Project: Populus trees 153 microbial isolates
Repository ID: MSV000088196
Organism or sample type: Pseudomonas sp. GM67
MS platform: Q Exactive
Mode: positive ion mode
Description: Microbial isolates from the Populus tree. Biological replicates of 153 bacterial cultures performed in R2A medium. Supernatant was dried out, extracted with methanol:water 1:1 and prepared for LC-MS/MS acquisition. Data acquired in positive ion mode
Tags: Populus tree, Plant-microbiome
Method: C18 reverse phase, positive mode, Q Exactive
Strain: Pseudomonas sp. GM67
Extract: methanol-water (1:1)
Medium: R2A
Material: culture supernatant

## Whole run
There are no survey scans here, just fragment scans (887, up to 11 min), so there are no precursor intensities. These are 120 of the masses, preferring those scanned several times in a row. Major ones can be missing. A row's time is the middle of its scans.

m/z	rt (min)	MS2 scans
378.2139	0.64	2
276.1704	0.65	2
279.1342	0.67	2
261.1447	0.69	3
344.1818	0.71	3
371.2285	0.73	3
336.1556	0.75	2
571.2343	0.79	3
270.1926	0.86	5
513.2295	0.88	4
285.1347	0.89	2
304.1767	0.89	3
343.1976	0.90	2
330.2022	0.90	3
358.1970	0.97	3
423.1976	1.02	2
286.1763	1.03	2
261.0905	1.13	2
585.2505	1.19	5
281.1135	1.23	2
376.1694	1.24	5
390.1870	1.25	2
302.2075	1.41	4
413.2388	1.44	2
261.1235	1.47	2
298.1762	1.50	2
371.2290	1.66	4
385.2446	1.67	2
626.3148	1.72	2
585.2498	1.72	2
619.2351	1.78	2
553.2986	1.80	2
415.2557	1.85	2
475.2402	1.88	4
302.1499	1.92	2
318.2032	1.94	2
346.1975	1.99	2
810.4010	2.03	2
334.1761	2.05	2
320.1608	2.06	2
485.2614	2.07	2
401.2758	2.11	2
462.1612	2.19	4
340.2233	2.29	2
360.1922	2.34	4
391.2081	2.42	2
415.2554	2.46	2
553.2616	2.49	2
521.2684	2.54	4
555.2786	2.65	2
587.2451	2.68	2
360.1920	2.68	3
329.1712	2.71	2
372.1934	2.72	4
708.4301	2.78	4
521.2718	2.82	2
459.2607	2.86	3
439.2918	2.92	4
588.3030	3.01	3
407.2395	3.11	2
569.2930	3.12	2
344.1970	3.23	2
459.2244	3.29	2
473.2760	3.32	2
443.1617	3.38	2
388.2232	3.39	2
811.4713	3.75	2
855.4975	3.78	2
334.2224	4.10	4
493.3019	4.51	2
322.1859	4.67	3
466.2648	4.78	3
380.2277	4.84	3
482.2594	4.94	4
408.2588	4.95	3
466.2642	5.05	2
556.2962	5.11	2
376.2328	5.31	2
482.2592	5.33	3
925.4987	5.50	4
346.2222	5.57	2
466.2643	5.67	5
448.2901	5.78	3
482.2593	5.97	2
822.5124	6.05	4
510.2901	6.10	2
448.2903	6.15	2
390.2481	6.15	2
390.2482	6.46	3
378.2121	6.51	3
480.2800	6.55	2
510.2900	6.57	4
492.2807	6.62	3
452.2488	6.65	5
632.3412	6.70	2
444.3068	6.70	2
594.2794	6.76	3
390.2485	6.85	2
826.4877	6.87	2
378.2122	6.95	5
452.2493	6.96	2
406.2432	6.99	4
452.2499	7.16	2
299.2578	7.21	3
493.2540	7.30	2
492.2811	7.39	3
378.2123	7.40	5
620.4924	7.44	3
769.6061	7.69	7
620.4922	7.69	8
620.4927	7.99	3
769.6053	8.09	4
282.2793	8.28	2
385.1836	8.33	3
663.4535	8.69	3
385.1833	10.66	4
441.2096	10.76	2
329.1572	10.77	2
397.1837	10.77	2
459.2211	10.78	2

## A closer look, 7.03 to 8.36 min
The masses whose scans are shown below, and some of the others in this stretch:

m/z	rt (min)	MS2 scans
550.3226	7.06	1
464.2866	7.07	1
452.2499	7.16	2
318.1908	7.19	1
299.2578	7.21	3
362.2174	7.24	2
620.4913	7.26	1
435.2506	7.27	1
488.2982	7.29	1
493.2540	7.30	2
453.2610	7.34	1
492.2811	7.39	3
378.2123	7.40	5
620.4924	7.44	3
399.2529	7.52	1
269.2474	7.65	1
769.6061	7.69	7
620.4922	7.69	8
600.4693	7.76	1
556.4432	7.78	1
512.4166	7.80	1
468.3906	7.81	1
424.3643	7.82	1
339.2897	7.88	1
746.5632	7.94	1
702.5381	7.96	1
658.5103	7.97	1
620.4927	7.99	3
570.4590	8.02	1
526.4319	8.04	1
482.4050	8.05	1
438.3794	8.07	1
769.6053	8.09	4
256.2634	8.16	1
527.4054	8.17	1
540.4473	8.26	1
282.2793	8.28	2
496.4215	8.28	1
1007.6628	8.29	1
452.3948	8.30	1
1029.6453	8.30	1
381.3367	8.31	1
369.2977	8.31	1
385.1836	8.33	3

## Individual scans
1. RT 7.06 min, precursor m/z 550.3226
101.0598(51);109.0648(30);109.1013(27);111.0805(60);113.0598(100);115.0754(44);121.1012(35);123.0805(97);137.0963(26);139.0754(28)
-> C26H48NO11+; most likely C26H44O11 as [M+NH4]+. No structure assigned.
Fragment ions: 139.0754 = C8H11O2+; 137.0963 = C9H13O+; 123.0805 = C8H11O+; 121.1012 = C9H13+; 115.0754 = C6H11O2+; 113.0598 = C6H9O2+; 111.0805 = C7H11O+; 109.1013 = C8H13+; 109.0648 = C7H9O+; 101.0598 = C5H9O2+

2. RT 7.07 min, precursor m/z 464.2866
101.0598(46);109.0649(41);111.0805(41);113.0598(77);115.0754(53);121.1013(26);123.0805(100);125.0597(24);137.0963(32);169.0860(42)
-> C22H42NO9+; most likely C22H38O9 as [M+NH4]+. No structure assigned.
Fragment ions: 169.0860 = C9H13O3+; 137.0963 = C9H13O+; 125.0597 = C7H9O2+; 123.0805 = C8H11O+; 121.1013 = C9H13+; 115.0754 = C6H11O2+; 113.0598 = C6H9O2+; 111.0805 = C7H11O+; 109.0649 = C7H9O+; 101.0598 = C5H9O2+

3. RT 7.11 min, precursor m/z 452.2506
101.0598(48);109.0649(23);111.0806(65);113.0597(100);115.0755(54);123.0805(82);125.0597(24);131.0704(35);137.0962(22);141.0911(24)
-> Best ion formula, uncertain: C20H38NO10+.
Fragment ions: 141.0911 = C8H13O2+; 137.0962 = C9H13O+; 131.0704 = C6H11O3+; 125.0597 = C7H9O2+; 123.0805 = C8H11O+; 115.0755 = C6H11O2+; 113.0597 = C6H9O2+; 111.0806 = C7H11O+; 109.0649 = C7H9O+; 101.0598 = C5H9O2+

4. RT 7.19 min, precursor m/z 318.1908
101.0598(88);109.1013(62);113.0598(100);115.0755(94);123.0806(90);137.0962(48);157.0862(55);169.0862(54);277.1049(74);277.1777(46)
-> C15H28NO6+; most likely C15H24O6 as [M+NH4]+. No structure assigned.
Fragment ions: 169.0862 = C9H13O3+; 157.0862 = C8H13O3+; 137.0962 = C9H13O+; 123.0806 = C8H11O+; 115.0755 = C6H11O2+; 113.0598 = C6H9O2+; 109.1013 = C8H13+; 101.0598 = C5H9O2+

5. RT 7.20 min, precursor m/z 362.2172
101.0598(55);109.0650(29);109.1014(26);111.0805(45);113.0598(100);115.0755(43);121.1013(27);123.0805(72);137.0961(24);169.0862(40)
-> C17H32NO7+; most likely C17H28O7 as [M+NH4]+. No structure assigned.
Fragment ions: 169.0862 = C9H13O3+; 137.0961 = C9H13O+; 123.0805 = C8H11O+; 121.1013 = C9H13+; 115.0755 = C6H11O2+; 113.0598 = C6H9O2+; 111.0805 = C7H11O+; 109.1014 = C8H13+; 109.0650 = C7H9O+; 101.0598 = C5H9O2+

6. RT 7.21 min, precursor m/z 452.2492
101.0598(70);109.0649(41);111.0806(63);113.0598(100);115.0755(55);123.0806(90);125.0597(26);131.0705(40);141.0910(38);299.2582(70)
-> Best ion formula, uncertain: C20H38NO10+.
Fragment ions: 299.2582 = C18H35O3+; 141.0910 = C8H13O2+; 131.0705 = C6H11O3+; 125.0597 = C7H9O2+; 123.0806 = C8H11O+; 115.0755 = C6H11O2+; 113.0598 = C6H9O2+; 111.0806 = C7H11O+; 109.0649 = C7H9O+; 101.0598 = C5H9O2+

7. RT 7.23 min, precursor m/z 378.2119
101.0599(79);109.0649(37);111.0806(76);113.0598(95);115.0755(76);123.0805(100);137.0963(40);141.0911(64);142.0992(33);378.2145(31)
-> Best ion formula, uncertain: C17H32NO8+.
Fragment ions: 378.2145 = C17H32NO8+ (precursor); 141.0911 = C8H13O2+; 137.0963 = C9H13O+; 123.0805 = C8H11O+; 115.0755 = C6H11O2+; 113.0598 = C6H9O2+; 111.0806 = C7H11O+; 109.0649 = C7H9O+; 101.0599 = C5H9O2+

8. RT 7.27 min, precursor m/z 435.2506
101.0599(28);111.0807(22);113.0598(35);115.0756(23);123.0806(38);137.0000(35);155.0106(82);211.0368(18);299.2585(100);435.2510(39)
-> Best ion formula, uncertain: C21H40O7P+. This ion alone may not settle the call.
Fragment ions: 435.2510 = C21H40O7P+ (precursor); 299.2585 = C18H35O3+; 211.0368 = C6H12O6P+; 155.0106 = C3H8O5P+; 137.0000 = C3H6O4P+; 123.0806 = C8H11O+; 115.0756 = C6H11O2+; 113.0598 = C6H9O2+; 111.0807 = C7H11O+; 101.0599 = C5H9O2+

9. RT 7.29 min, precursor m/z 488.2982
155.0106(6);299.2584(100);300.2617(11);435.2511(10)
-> Likely the lipid LPG 15:0 (C21H43O9P, [M+NH4]+). This ion alone may not settle the call.
Fragment ions: 435.2511 = C21H40O7P+; 299.2584 = C18H35O3+; 155.0106 = C3H8O5P+

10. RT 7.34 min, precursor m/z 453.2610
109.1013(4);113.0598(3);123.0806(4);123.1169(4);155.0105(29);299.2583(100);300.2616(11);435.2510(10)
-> Likely the lipid LPG 15:0 (C21H43O9P, [M+H-H2O]+).
Fragment ions: 435.2510 = C21H40O7P+; 299.2583 = C18H35O3+; 155.0105 = C3H8O5P+; 109.1013 = C8H13+

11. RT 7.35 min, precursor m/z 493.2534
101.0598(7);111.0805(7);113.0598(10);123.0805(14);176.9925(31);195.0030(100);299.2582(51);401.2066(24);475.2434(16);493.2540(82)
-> Comes out with scan 9, and together they fit one molecule, C21H43O9P, as [M+NH4]+ there and [M+Na]+ here. Likely the lipid LPG 15:0 (C21H43O9P, [M+Na]+).
Fragment ions: 493.2540 = C21H43NaO9P+ (precursor); 475.2434 = C21H41NaO8P+; 401.2066 = C18H35NaO6P+; 299.2582 = C18H35O3+; 195.0030 = C3H9NaO6P+; 176.9925 = C3H7NaO5P+; 123.0805 = C8H11O+; 113.0598 = C6H9O2+; 111.0805 = C7H11O+; 101.0598 = C5H9O2+

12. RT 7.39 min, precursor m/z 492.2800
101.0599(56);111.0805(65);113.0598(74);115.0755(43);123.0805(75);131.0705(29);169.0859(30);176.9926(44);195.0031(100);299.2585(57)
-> Best ion formula, uncertain: C23H42NO10+. This scan alone may not settle the call.
Fragment ions: 299.2585 = C18H35O3+; 169.0859 = C9H13O3+; 131.0705 = C6H11O3+; 123.0805 = C8H11O+; 115.0755 = C6H11O2+; 113.0598 = C6H9O2+; 111.0805 = C7H11O+; 101.0599 = C5H9O2+

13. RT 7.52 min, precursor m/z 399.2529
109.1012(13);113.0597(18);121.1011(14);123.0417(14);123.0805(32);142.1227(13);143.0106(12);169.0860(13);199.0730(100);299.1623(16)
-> Small ions: 142.1227 C8H16NO+, 123.0805 C8H11O+, 121.1011 C9H13+, 113.0597 C6H9O2+, 109.1012 C8H13+.

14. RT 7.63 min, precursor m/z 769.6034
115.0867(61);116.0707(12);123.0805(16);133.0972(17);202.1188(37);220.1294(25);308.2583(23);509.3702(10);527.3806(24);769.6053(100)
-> Tentatively CC(C)CCCCCCCCCCCC(=O)OC(CCCCCCCCCCCC(C)C)CC(=O)NCC(=O)NC(CO)C(=O)NC(CCCN)C(=O)O or a related isomer (C42H80N4O8, [M+H]+).
Possible structures for C42H80N4O8 [M+H]+ (probability): 37% CC(C)CCCCCCCCCCCC(=O)OC(CCCCCCCCCCCC(C)C)CC(=O)NCC(=O)NC(CO)C(=O)NC(CCCN)C(=O)O; 63% something else
Fragment ions: 769.6053 = C42H81N4O8+ (precursor); 527.3806 = C27H51N4O6+; 509.3702 = C27H49N4O5+; 308.2583 = C19H34NO2+; 220.1294 = C8H18N3O4+; 202.1188 = C8H16N3O3+; 133.0972 = C5H13N2O2+; 123.0805 = C8H11O+; 116.0707 = C5H10NO2+; 115.0867 = C5H11N2O+

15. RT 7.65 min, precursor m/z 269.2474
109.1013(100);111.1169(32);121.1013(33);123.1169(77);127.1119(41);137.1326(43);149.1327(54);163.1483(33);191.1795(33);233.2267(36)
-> C17H33O2+; most likely C17H32O2 as [M+H]+. No structure assigned.
Fragment ions: 233.2267 = C17H29+; 191.1795 = C14H23+; 137.1326 = C10H17+; 127.1119 = C8H15O+; 123.1169 = C9H15+; 121.1013 = C9H13+; 111.1169 = C8H15+; 109.1013 = C8H13+

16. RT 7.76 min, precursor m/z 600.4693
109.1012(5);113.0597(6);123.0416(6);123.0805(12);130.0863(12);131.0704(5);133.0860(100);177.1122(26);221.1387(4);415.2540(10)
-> [M+NH4]+ of C30H62O10; probably Polidocanol, CCCCCCCCCCCCOCCOCCOCCOCCOCCOCCOCCOCCOCCO or a near isomer. Class: Organooxygen compounds.
Fragment ions: 415.2540 = C18H39O10+; 221.1387 = C10H21O5+; 177.1122 = C8H17O4+; 133.0860 = C6H13O3+; 131.0704 = C6H11O3+; 123.0805 = C8H11O+; 113.0597 = C6H9O2+; 109.1012 = C8H13+

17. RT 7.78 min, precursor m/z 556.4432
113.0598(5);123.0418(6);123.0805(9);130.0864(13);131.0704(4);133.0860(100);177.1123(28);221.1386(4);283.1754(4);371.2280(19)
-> Tentatively Octaethylene glycol monododecyl ether, CCCCCCCCCCCCOCCOCCOCCOCCOCCOCCOCCOCCO or a related isomer (C28H58O9, [M+NH4]+). Class: Organooxygen compounds.
Fragment ions: 371.2280 = C16H35O9+; 283.1754 = C12H27O7+; 221.1386 = C10H21O5+; 177.1123 = C8H17O4+; 133.0860 = C6H13O3+; 123.0805 = C8H11O+; 113.0598 = C6H9O2+

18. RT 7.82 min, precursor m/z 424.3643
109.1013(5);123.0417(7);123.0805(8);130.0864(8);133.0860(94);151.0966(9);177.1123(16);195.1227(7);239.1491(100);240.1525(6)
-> [M+NH4]+ of C22H46O6; probably Laureth-5, CCCCCCCCCCCCOCCOCCOCCOCCOCCO or a near isomer. Class: Organooxygen compounds.
Possible structures for C22H46O6 [M+NH4]+ (probability): 43% Laureth-5, CCCCCCCCCCCCOCCOCCOCCOCCOCCO; 17% CCCCCCCCCCC(C)OCCOCCOCCOCCOCCO; 4% CCCCCCCCCC(CC)OCCOCCOCCOCCOCCO; 3% CCCCCCCC(CCCC)OCCOCCOCCOCCOCCO; 33% something else
Fragment ions: 239.1491 = C10H23O6+; 195.1227 = C8H19O5+; 151.0966 = C6H15O4+; 123.0805 = C8H11O+; 109.1013 = C8H13+

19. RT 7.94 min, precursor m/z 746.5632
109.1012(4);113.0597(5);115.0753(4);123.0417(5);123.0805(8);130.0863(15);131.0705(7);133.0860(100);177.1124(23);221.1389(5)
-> C37H80NO13+; most likely C37H76O13 as [M+NH4]+. No structure assigned.
Possible structures for C37H76O13 [M+NH4]+ (probability): 20% CCCCCCCCCCCCCOCCOCCOCCOCCOCCOCCOCCOCCOCCOCCOCCOCCO; 5% CC(C)CCCCCCCCCCOCCOCCOCCOCCOCCOCCOCCOCCOCCOCCOCCOCCO; 75% something else
Fragment ions: 221.1389 = C10H21O5+; 177.1124 = C8H17O4+; 133.0860 = C6H13O3+; 131.0705 = C6H11O3+; 123.0805 = C8H11O+; 115.0753 = C6H11O2+; 113.0597 = C6H9O2+

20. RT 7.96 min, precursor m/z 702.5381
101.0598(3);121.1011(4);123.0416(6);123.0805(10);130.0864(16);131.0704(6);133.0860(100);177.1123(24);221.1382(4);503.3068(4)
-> Best ion formula, uncertain: C35H76NO12+. This scan alone may not settle the call.
Possible structures for C35H72O12 [M+NH4]+ (probability): 11% CCCCCCCCCCCCCOCCOCCOCCOCCOCCOCCOCCOCCOCCOCCOCCO; 3% CC(C)CCCCCCCCCCOCCOCCOCCOCCOCCOCCOCCOCCOCCOCCOCCO; 86% something else
Fragment ions: 503.3068 = C22H47O12+; 221.1382 = C10H21O5+; 177.1123 = C8H17O4+; 133.0860 = C6H13O3+; 131.0704 = C6H11O3+; 123.0805 = C8H11O+

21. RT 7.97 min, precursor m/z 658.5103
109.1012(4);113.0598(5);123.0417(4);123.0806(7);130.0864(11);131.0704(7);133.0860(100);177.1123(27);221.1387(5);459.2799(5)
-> C33H72NO11+; most likely C33H68O11 as [M+NH4]+. No structure assigned. Class: Organooxygen compounds.
Possible structures for C33H68O11 [M+NH4]+ (probability): 15% CCCCCCCCCCCC(C)OCCOCCOCCOCCOCCOCCOCCOCCOCCOCCO; 10% C13-Alcohol-10-ethoxylate, CCCCCCCCCCCCCOCCOCCOCCOCCOCCOCCOCCOCCOCCOCCO; 75% something else
Fragment ions: 459.2799 = C20H43O11+; 221.1387 = C10H21O5+; 177.1123 = C8H17O4+; 133.0860 = C6H13O3+; 131.0704 = C6H11O3+; 123.0806 = C8H11O+; 113.0598 = C6H9O2+

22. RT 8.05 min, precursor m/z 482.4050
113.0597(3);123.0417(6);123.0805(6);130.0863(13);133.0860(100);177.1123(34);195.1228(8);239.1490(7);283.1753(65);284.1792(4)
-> C25H56NO7+; most likely C25H52O7 as [M+NH4]+. No structure assigned. Class: Organooxygen compounds.
Possible structures for C25H52O7 [M+NH4]+ (probability): 24% CCCCCCCCCCCCCOCCOCCOCCOCCOCCOCCO; 8% CCCCCCCCCCCC(C)OCCOCCOCCOCCOCCOCCO (in silico); 68% something else
Fragment ions: 283.1753 = C12H27O7+; 239.1490 = C10H23O6+; 195.1228 = C8H19O5+; 123.0805 = C8H11O+

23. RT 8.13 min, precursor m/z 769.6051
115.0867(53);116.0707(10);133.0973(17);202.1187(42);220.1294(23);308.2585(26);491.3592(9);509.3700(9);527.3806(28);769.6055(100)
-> Tentatively CC(C)CCCCCCCCCCCC(=O)OC(CCCCCCCCCCCC(C)C)CC(=O)NCC(=O)NC(CO)C(=O)NC(CCCN)C(=O)O or a related isomer (C42H80N4O8, [M+H]+).
Possible structures for C42H80N4O8 [M+H]+ (probability): 37% CC(C)CCCCCCCCCCCC(=O)OC(CCCCCCCCCCCC(C)C)CC(=O)NCC(=O)NC(CO)C(=O)NC(CCCN)C(=O)O; 63% something else
Fragment ions: 769.6055 = C42H81N4O8+ (precursor); 527.3806 = C27H51N4O6+; 509.3700 = C27H49N4O5+; 491.3592 = C26H51O8+; 308.2585 = C19H34NO2+; 220.1294 = C8H18N3O4+; 202.1187 = C8H16N3O3+; 133.0973 = C5H13N2O2+; 116.0707 = C5H10NO2+; 115.0867 = C5H11N2O+

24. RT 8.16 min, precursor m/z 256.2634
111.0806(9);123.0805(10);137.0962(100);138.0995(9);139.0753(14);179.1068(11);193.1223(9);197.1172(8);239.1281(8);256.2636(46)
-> Ranked ion formulas (unconfirmed): C16H34NO+, score 0.17.

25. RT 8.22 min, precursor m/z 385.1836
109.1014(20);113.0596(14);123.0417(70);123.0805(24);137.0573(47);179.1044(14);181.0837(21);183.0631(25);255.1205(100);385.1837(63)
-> Best ion formula, uncertain: C17H30NaO8+.
Fragment ions: 385.1837 = C17H30NaO8+ (precursor); 255.1205 = C11H20NaO5+; 183.0631 = C7H12NaO4+; 181.0837 = C8H14NaO3+; 179.1044 = C9H16NaO2+; 137.0573 = C6H10NaO2+; 123.0805 = C8H11O+; 123.0417 = C5H8NaO2+; 113.0596 = C6H9O2+; 109.1014 = C8H13+

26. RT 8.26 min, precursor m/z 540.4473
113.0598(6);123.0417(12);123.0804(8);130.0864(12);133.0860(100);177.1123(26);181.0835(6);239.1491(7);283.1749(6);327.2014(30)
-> C28H62NO8+; most likely C28H58O8 as [M+NH4]+. No structure assigned. Class: Organooxygen compounds.
Possible structures for C28H58O8 [M+NH4]+ (probability): 51% CCCCCCCCCCCCCCOCCOCCOCCOCCOCCOCCOCCO; 3% CCCCCCCCCCCCC(C)OCCOCCOCCOCCOCCOCCOCCO (in silico); 46% something else
Fragment ions: 327.2014 = C14H31O8+; 283.1749 = C12H27O7+; 239.1491 = C10H23O6+; 123.0804 = C8H11O+; 113.0598 = C6H9O2+

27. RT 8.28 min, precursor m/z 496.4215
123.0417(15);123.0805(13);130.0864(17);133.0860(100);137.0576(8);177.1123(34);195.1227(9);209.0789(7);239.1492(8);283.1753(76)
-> C26H58NO7+; most likely C26H54O7 as [M+NH4]+. No structure assigned. Class: Organooxygen compounds.
Possible structures for C26H54O7 [M+NH4]+ (probability): 43% 3,6,9,12,15,18-Hexaoxadotriacontan-1-ol, CCCCCCCCCCCCCCOCCOCCOCCOCCOCCOCCO; 7% CCCCCCCCCCCCC(C)OCCOCCOCCOCCOCCOCCO (in silico); 50% something else
Fragment ions: 283.1753 = C12H27O7+; 239.1492 = C10H23O6+; 195.1227 = C8H19O5+; 123.0805 = C8H11O+

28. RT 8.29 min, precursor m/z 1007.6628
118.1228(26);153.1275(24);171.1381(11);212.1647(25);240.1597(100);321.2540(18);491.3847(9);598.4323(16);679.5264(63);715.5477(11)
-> Tentatively CCCCCCCC(CC(=O)NC(CO)C(=O)NC(CO)CC(C)C)OC(=O)CC(CCCCCCC)OC(=O)CC(CCCCCCC)OC1OC(C)C(O)C(OC2OC(C)C(O)C(O)C2O)C1O or a related isomer (C51H94N2O17, [M+H]+). Class: Fatty Acyls.
Possible structures for C51H94N2O17 [M+H]+ (probability): 19% CCCCCCCC(CC(=O)NC(CO)C(=O)NC(CO)CC(C)C)OC(=O)CC(CCCCCCC)OC(=O)CC(CCCCCCC)OC1OC(C)C(O)C(OC2OC(C)C(O)C(O)C2O)C1O; 81% something else
Fragment ions: 715.5477 = C39H75N2O9+; 679.5264 = C39H71N2O7+; 598.4323 = C33H60NO8+; 491.3847 = C29H51N2O4+; 321.2540 = C19H33N2O2+; 240.1597 = C13H22NO3+; 212.1647 = C12H22NO2+; 171.1381 = C10H19O2+; 153.1275 = C10H17O+; 118.1228 = C6H16NO+

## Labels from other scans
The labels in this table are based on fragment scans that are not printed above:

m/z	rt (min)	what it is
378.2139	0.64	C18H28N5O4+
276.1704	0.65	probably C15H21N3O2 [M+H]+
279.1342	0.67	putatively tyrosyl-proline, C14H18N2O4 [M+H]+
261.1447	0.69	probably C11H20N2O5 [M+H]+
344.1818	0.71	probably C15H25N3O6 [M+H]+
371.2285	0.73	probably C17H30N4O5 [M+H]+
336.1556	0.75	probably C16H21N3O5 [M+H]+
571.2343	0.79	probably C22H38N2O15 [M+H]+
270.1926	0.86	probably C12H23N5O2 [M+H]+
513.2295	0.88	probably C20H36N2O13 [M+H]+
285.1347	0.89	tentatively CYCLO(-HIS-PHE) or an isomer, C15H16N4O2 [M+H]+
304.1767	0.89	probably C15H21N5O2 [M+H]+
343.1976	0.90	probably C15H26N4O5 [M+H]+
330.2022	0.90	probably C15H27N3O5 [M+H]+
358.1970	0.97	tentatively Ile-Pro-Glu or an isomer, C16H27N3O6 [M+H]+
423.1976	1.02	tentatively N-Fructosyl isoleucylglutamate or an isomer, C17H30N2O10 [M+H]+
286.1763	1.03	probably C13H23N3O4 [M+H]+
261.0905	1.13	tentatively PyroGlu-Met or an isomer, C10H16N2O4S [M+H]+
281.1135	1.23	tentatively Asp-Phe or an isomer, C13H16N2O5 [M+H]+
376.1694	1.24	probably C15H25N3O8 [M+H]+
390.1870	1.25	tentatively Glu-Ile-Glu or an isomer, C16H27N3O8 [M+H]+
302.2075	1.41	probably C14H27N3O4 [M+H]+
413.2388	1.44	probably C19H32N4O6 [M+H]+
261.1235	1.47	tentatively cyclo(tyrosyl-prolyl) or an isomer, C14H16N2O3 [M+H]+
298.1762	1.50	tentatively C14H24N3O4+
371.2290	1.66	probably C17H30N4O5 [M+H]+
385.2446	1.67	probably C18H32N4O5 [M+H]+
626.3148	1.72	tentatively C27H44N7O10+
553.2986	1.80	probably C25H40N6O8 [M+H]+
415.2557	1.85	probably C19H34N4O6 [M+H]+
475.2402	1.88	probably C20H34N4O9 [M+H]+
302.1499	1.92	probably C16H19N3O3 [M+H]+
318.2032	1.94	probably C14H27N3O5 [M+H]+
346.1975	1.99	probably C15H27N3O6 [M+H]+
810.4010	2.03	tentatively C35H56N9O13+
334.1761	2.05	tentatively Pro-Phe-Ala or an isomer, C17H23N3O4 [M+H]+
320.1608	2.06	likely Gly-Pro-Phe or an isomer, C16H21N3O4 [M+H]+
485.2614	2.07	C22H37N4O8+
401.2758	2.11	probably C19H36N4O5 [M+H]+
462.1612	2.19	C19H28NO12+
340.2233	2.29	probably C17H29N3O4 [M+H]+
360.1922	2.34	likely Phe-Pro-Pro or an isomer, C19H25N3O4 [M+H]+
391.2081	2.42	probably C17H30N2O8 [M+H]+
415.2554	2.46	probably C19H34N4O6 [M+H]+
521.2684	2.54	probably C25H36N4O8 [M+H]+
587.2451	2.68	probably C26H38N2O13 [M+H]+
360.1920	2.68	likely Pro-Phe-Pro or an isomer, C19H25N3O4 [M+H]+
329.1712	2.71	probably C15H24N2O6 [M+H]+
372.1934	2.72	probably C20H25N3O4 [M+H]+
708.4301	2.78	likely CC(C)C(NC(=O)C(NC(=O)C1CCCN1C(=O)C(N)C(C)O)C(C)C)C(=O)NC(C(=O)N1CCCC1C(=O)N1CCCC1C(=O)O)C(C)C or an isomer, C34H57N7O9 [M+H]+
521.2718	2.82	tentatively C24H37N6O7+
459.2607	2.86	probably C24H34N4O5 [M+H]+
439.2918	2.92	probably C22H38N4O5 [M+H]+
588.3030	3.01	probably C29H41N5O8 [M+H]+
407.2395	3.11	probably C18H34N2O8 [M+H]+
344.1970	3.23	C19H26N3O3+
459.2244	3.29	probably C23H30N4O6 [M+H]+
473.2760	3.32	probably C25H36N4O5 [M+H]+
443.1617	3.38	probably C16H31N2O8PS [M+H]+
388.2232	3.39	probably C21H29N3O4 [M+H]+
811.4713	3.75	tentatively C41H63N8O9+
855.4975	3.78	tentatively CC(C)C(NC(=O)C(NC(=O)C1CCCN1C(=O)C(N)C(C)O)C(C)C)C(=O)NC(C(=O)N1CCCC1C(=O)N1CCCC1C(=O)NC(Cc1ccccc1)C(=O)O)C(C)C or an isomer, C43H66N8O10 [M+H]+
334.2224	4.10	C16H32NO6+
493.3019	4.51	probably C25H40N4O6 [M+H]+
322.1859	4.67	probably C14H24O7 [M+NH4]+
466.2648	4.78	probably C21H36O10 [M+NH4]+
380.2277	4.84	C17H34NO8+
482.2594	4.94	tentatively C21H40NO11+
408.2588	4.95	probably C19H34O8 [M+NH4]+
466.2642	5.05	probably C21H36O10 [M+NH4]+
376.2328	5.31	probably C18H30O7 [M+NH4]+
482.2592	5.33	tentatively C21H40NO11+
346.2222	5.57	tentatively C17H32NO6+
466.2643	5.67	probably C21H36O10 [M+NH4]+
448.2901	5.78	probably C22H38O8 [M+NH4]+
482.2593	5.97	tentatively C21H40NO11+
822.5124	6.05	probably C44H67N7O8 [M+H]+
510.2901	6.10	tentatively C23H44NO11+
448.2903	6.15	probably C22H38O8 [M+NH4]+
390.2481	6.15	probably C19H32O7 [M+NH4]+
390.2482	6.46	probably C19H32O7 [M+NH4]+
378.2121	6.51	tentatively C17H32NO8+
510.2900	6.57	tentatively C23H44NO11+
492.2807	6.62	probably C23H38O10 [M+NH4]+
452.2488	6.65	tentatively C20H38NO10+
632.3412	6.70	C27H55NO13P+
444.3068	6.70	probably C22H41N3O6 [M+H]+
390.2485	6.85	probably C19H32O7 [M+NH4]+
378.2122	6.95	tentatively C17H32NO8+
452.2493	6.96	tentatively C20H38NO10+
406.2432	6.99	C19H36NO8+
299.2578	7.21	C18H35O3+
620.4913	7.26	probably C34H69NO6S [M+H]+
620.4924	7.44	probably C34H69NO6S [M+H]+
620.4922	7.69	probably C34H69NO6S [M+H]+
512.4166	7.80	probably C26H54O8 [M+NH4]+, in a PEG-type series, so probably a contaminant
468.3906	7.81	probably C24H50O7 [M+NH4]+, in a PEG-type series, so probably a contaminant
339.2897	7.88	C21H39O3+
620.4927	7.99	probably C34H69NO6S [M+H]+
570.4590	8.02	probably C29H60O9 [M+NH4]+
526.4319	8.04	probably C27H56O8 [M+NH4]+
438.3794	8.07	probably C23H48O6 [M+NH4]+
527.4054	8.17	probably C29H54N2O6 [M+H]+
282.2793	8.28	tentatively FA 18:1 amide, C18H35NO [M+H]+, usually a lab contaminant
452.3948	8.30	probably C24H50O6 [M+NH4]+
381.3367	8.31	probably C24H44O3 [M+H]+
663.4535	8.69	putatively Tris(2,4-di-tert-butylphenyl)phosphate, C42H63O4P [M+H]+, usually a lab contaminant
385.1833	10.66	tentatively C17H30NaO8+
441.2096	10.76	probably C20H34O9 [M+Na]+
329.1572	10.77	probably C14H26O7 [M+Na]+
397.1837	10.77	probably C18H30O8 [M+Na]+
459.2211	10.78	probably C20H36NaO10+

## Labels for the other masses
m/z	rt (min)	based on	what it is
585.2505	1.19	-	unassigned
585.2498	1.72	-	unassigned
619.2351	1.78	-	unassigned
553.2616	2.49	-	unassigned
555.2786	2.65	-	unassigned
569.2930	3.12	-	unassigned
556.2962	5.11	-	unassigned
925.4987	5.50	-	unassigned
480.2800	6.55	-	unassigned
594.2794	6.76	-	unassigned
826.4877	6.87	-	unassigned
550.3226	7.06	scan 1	probably C26H44O11 [M+NH4]+
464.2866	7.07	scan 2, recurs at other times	probably C22H38O9 [M+NH4]+ (perhaps background, or a peak's tail)
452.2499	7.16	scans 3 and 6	tentatively C20H38NO10+
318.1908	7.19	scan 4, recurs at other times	probably C15H24O6 [M+NH4]+ (perhaps background, or a peak's tail)
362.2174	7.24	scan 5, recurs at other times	probably C17H28O7 [M+NH4]+ (perhaps background, or a peak's tail)
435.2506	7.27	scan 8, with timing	probably [M+H-2H2O]+ of the molecule that gives 453.2610 (likely LPG 15:0)
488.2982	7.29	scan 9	likely LPG 15:0, C21H43O9P [M+NH4]+
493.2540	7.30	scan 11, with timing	probably [M+Na]+ of the molecule that gives 488.2982 (likely LPG 15:0)
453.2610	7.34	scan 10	likely LPG 15:0, C21H43O9P [M+H-H2O]+
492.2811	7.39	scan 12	tentatively C23H42NO10+
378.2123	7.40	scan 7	tentatively C17H32NO8+
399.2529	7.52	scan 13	unassigned
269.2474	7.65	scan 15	probably C17H32O2 [M+H]+
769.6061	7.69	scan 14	tentatively CC(C)CCCCCCCCCCCC(=O)OC(CCCCCCCCCCCC(C)C)CC(=O)NCC(=O)NC(CO)C(=O)NC(CCCN)C(=O)O or an isomer, C42H80N4O8 [M+H]+
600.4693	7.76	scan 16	likely Polidocanol or an isomer, C30H62O10 [M+NH4]+, usually a lab contaminant
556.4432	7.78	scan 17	tentatively Octaethylene glycol monododecyl ether or an isomer, C28H58O9 [M+NH4]+, usually a lab contaminant
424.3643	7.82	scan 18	likely Laureth-5 or an isomer, C22H46O6 [M+NH4]+, usually a lab contaminant
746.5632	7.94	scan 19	probably C37H76O13 [M+NH4]+
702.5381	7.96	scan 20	tentatively C35H76NO12+
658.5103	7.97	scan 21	probably C33H68O11 [M+NH4]+
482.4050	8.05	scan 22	probably C25H52O7 [M+NH4]+
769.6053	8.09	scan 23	tentatively CC(C)CCCCCCCCCCCC(=O)OC(CCCCCCCCCCCC(C)C)CC(=O)NCC(=O)NC(CO)C(=O)NC(CCCN)C(=O)O or an isomer, C42H80N4O8 [M+H]+
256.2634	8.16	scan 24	unassigned
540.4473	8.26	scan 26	probably C28H58O8 [M+NH4]+
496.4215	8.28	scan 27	probably C26H54O7 [M+NH4]+
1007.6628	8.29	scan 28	tentatively CCCCCCCC(CC(=O)NC(CO)C(=O)NC(CO)CC(C)C)OC(=O)CC(CCCCCCC)OC(=O)CC(CCCCCCC)OC1OC(C)C(O)C(OC2OC(C)C(O)C(O)C2O)C1O or an isomer, C51H94N2O17 [M+H]+
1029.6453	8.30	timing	probably [M+Na]+ of the molecule that gives 1007.6628 (C51H94N2O17)
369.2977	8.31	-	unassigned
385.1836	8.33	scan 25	tentatively C17H30NaO8+

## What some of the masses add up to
- At 7.29 min, 2 masses probably come from one molecule, likely LPG 15:0 (C21H43O9P): 488.2982 [M+NH4]+ and 493.2540 [M+Na]+.
- At 7.34 min, 2 masses probably come from one molecule, likely LPG 15:0 (C21H43O9P): 453.2610 [M+H-H2O]+ and 435.2506 [M+H-2H2O]+.
- At 8.29 min, 2 masses probably come from one molecule, tentatively CCCCCCCC(CC(=O)NC(CO)C(=O)NC(CO)CC(C)C)OC(=O)CC(CCCCCCC)OC(=O)CC(CCCCCCC)OC1OC(C)C(O)C(OC2OC(C)C(O)C(O)C2O)C1O or an isomer (C51H94N2O17): 1007.6628 [M+H]+ and 1029.6453 [M+Na]+.